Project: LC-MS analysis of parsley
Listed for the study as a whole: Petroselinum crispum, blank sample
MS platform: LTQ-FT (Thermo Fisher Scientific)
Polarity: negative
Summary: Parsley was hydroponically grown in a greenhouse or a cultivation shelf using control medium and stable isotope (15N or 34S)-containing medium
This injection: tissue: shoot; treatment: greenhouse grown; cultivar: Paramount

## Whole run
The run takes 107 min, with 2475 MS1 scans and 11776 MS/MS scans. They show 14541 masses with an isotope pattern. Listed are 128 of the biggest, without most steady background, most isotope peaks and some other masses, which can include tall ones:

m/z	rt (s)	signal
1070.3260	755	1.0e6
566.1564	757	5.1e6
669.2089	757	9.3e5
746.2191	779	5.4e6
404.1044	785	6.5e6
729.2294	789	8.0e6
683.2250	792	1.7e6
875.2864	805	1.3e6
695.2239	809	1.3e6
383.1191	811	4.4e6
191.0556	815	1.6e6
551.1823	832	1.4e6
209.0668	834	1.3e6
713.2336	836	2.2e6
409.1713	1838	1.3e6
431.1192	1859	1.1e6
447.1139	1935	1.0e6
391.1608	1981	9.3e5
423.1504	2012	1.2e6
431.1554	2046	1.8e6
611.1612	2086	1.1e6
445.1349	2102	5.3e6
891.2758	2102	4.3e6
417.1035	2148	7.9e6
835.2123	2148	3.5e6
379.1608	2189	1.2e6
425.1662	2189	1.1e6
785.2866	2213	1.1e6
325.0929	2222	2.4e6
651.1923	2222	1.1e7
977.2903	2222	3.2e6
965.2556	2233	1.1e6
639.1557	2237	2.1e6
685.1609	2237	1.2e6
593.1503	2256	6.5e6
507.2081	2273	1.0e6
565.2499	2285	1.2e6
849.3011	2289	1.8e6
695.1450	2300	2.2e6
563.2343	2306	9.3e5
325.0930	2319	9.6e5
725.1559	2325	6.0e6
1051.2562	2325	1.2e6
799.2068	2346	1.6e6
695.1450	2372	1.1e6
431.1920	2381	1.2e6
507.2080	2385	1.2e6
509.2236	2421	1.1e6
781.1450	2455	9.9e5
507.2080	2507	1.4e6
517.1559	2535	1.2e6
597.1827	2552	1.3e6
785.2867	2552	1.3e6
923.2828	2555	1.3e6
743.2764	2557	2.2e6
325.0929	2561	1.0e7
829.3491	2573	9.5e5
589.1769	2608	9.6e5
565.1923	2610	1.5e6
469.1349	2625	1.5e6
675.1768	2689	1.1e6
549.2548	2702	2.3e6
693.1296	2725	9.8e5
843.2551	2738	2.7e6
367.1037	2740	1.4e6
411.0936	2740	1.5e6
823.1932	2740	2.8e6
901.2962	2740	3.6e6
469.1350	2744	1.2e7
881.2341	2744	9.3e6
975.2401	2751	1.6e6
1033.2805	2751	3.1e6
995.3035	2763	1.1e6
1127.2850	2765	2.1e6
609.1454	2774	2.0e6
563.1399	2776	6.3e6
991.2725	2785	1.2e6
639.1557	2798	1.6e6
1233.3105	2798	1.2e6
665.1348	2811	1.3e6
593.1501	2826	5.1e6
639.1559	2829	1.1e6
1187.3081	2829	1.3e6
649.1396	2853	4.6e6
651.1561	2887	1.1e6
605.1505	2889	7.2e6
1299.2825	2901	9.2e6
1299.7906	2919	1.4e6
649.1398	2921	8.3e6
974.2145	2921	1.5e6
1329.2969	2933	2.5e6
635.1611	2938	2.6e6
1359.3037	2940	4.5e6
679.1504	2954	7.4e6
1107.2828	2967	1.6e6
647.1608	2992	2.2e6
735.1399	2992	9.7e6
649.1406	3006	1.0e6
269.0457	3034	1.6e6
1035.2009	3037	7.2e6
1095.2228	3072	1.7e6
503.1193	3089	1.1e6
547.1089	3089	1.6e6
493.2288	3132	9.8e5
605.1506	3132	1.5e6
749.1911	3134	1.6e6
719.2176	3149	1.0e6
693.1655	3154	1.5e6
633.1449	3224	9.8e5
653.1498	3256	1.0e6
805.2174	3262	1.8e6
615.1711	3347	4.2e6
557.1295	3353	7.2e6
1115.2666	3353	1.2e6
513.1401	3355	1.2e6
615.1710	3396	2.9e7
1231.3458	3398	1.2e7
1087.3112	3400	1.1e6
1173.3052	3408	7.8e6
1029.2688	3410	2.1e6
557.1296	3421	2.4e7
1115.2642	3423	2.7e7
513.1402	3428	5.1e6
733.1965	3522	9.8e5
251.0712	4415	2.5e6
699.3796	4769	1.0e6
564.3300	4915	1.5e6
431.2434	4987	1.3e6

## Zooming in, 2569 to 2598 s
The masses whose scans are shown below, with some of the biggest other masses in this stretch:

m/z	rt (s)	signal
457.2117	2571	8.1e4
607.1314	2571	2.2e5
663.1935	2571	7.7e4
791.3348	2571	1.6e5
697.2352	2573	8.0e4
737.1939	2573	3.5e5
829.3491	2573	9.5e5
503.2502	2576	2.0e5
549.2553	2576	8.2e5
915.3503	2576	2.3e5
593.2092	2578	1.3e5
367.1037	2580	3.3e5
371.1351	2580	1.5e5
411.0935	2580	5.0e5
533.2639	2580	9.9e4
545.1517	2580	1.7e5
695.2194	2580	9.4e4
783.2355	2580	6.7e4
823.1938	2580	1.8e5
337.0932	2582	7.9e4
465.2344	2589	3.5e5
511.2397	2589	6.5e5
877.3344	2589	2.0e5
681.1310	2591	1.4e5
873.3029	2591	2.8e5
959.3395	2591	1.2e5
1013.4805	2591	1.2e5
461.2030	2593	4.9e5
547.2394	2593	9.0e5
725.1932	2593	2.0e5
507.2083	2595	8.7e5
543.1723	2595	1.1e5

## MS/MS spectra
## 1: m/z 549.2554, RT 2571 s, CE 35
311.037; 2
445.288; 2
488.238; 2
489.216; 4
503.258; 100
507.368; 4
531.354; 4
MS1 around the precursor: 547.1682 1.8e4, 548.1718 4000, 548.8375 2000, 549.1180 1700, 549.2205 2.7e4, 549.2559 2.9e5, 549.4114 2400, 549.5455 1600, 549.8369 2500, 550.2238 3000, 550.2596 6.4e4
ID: Tentative composition C25H41O13-.

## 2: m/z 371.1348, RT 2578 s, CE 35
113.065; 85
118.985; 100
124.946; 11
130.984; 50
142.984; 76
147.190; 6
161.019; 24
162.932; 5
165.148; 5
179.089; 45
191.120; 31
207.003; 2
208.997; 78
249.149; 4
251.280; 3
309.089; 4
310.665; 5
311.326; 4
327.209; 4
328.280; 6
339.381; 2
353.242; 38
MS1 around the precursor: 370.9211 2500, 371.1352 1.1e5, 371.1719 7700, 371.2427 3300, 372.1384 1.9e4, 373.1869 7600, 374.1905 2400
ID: Tentative composition C17H23O9-. Much of the strong signal is not assigned to this ion.

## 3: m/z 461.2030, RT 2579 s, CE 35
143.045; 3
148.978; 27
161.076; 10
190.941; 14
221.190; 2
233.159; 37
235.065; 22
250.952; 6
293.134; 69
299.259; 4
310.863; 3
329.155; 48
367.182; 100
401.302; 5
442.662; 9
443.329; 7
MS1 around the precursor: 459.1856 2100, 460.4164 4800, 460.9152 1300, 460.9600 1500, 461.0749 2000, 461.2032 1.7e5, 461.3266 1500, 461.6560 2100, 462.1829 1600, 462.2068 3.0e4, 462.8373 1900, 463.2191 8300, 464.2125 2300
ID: Tentative composition C21H33O11-. Another ion of the same compound would help confirm this. Much of the strong signal is not assigned to this ion.

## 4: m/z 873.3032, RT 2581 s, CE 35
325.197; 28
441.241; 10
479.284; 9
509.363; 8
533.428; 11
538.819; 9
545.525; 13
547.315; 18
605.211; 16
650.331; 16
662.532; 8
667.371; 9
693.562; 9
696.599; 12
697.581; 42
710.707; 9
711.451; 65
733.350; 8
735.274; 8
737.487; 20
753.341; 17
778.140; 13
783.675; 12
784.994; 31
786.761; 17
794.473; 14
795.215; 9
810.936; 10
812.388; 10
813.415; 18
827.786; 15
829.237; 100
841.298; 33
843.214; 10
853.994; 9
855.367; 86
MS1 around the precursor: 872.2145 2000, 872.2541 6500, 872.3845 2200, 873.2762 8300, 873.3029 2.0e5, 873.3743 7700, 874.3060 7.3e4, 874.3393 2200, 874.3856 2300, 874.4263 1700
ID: Fragments: 735.274 C32H47O19-, 605.211 C26H37O16-, 547.315 C27H47O11-, 479.284 C23H43O10-, 325.197 C25H25-. Tentative composition C39H53O22-. Much of the strong signal is not assigned to this ion.

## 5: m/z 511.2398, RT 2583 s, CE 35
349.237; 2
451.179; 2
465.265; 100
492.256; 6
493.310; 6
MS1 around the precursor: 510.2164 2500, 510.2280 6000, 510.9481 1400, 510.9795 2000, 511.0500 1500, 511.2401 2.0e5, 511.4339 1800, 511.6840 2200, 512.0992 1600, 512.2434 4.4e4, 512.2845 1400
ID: Ion formula C22H39O13-; adduct and structure open. A better scan would help confirm this. Much of the strong signal is not assigned to this ion.

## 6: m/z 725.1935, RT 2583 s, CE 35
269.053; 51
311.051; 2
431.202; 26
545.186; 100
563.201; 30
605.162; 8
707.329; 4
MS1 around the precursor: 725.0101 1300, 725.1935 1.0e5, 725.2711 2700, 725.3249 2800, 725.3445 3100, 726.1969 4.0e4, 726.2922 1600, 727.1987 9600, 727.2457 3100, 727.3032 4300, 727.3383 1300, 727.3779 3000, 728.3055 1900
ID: Tentative composition C32H37O19-.

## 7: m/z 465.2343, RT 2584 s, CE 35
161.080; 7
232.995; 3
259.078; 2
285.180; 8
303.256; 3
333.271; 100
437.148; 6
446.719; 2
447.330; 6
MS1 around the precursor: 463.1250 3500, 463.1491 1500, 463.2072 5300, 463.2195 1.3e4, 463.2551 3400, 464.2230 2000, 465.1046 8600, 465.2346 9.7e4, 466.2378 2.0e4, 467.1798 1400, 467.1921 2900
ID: Ion formula C21H37O11-; adduct and structure open. Another ion of the same compound would help confirm this. Much of the strong signal is not assigned to this ion.

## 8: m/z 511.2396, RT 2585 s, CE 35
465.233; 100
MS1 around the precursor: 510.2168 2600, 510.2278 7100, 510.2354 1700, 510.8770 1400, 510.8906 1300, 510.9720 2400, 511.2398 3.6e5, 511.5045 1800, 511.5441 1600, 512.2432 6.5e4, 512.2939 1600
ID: Ion formula C22H39O13-; adduct and structure open.

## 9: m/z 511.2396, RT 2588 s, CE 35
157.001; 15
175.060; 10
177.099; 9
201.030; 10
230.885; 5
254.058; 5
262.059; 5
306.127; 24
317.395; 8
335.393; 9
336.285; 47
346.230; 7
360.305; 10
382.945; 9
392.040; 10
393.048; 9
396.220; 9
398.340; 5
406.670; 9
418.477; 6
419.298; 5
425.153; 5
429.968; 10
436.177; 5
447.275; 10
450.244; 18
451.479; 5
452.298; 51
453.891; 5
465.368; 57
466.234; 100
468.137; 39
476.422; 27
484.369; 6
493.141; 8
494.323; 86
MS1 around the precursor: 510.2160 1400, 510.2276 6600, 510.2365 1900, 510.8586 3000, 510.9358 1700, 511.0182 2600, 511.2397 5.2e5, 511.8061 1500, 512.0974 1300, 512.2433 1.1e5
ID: Tentative composition C22H39O13-. Another ion of the same compound would help confirm this. Much of the strong signal is not assigned to this ion.

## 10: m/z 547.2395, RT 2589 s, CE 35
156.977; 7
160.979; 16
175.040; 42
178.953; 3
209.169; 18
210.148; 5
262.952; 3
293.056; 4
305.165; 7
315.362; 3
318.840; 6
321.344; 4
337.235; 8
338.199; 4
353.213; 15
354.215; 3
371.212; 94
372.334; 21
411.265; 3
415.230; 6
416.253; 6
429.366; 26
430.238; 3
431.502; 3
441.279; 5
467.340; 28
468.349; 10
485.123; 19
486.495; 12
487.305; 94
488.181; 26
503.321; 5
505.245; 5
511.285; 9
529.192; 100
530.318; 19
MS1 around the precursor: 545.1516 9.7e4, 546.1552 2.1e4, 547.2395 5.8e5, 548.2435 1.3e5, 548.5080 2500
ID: Tentative composition C25H39O13-. A better scan would help confirm this. Much of the strong signal is not assigned to this ion.

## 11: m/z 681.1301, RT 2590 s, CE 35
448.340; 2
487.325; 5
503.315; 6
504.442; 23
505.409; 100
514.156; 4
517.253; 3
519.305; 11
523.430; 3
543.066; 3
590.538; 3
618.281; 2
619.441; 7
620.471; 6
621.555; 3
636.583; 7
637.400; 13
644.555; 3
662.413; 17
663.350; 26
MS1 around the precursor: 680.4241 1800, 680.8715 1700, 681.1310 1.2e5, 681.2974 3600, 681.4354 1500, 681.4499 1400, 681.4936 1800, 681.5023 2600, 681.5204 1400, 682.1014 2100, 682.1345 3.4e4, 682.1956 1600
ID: Tentative composition C29H29O19-. Much of the strong signal is not assigned to this ion.

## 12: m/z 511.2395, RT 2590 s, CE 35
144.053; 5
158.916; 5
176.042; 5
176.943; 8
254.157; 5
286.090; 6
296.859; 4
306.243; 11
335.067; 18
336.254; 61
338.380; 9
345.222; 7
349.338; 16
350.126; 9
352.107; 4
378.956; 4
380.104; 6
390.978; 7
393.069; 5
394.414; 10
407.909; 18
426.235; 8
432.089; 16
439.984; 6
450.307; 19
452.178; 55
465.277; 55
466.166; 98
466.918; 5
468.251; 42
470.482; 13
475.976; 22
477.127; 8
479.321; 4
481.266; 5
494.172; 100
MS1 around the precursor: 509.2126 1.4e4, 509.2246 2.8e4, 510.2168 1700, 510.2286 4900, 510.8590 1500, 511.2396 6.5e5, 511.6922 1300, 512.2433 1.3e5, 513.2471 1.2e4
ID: Tentative composition C22H39O13-. Another ion of the same compound would help confirm this. Much of the strong signal is not assigned to this ion.

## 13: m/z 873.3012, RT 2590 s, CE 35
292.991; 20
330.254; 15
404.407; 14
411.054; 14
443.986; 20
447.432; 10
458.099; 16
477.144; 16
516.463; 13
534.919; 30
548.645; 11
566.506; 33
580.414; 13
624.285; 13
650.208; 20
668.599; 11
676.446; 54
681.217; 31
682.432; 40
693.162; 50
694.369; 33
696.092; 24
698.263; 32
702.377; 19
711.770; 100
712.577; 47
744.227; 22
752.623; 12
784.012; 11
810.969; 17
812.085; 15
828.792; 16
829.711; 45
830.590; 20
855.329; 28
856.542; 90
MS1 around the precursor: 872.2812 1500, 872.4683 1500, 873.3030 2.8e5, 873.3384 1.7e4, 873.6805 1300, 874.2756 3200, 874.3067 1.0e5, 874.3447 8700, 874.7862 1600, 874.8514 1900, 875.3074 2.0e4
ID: Tentative composition C39H53O22-. A better scan would help confirm this. Much of the strong signal is not assigned to this ion.

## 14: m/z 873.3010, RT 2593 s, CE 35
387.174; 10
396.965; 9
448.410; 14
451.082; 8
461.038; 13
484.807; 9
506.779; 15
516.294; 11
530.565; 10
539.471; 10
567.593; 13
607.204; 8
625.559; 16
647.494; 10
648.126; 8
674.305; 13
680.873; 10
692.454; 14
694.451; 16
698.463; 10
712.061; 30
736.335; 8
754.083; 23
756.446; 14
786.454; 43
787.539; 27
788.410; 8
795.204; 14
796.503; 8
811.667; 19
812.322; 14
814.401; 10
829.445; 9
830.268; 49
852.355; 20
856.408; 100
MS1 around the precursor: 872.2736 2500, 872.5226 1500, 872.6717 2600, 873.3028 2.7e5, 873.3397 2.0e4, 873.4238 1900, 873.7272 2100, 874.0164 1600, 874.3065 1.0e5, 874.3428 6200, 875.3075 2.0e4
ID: Tentative composition C39H53O22-. A better scan would help confirm this. Much of the strong signal is not assigned to this ion.

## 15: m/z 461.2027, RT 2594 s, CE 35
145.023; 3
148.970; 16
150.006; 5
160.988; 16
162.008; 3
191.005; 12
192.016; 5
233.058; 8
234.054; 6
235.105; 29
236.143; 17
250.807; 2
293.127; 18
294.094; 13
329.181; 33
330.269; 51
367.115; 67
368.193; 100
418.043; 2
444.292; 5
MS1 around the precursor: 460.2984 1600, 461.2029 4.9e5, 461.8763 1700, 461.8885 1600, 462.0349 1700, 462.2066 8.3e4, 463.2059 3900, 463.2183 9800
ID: Tentative composition C21H33O11-. Another ion of the same compound would help confirm this. Much of the strong signal is not assigned to this ion.

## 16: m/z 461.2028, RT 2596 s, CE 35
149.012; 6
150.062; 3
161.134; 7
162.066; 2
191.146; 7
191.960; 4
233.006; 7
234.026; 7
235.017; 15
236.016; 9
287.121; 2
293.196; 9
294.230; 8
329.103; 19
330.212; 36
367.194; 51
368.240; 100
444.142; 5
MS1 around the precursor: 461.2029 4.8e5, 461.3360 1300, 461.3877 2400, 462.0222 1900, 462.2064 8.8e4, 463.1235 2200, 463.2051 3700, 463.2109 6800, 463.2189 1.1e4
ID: Tentative composition C21H33O11-. Another ion of the same compound would help confirm this. Much of the strong signal is not assigned to this ion.

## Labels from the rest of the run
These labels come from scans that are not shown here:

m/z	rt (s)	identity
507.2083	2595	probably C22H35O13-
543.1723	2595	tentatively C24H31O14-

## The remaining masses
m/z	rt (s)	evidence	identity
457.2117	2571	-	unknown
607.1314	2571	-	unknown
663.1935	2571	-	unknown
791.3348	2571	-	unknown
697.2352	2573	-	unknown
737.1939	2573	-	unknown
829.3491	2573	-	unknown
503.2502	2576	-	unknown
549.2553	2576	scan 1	tentatively C25H41O13-
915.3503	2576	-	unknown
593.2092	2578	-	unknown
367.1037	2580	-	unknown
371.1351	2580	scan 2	tentatively C17H23O9- (the spectrum may be mixed)
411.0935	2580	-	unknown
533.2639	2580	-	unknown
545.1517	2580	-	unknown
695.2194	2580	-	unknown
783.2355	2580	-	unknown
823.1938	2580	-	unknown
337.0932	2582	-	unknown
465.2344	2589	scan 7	probably C21H37O11- (the spectrum may be mixed)
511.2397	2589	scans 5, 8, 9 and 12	probably C22H39O13- (the spectrum may be mixed)
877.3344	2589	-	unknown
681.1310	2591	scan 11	tentatively C29H29O19- (the spectrum may be mixed)
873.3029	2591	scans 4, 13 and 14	tentatively C39H53O22- (the spectrum may be mixed)
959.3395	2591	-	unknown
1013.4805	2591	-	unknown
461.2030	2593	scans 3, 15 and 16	tentatively C21H33O11- (the spectrum may be mixed)
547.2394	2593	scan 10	tentatively C25H39O13- (the spectrum may be mixed)
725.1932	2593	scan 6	tentatively C32H37O19-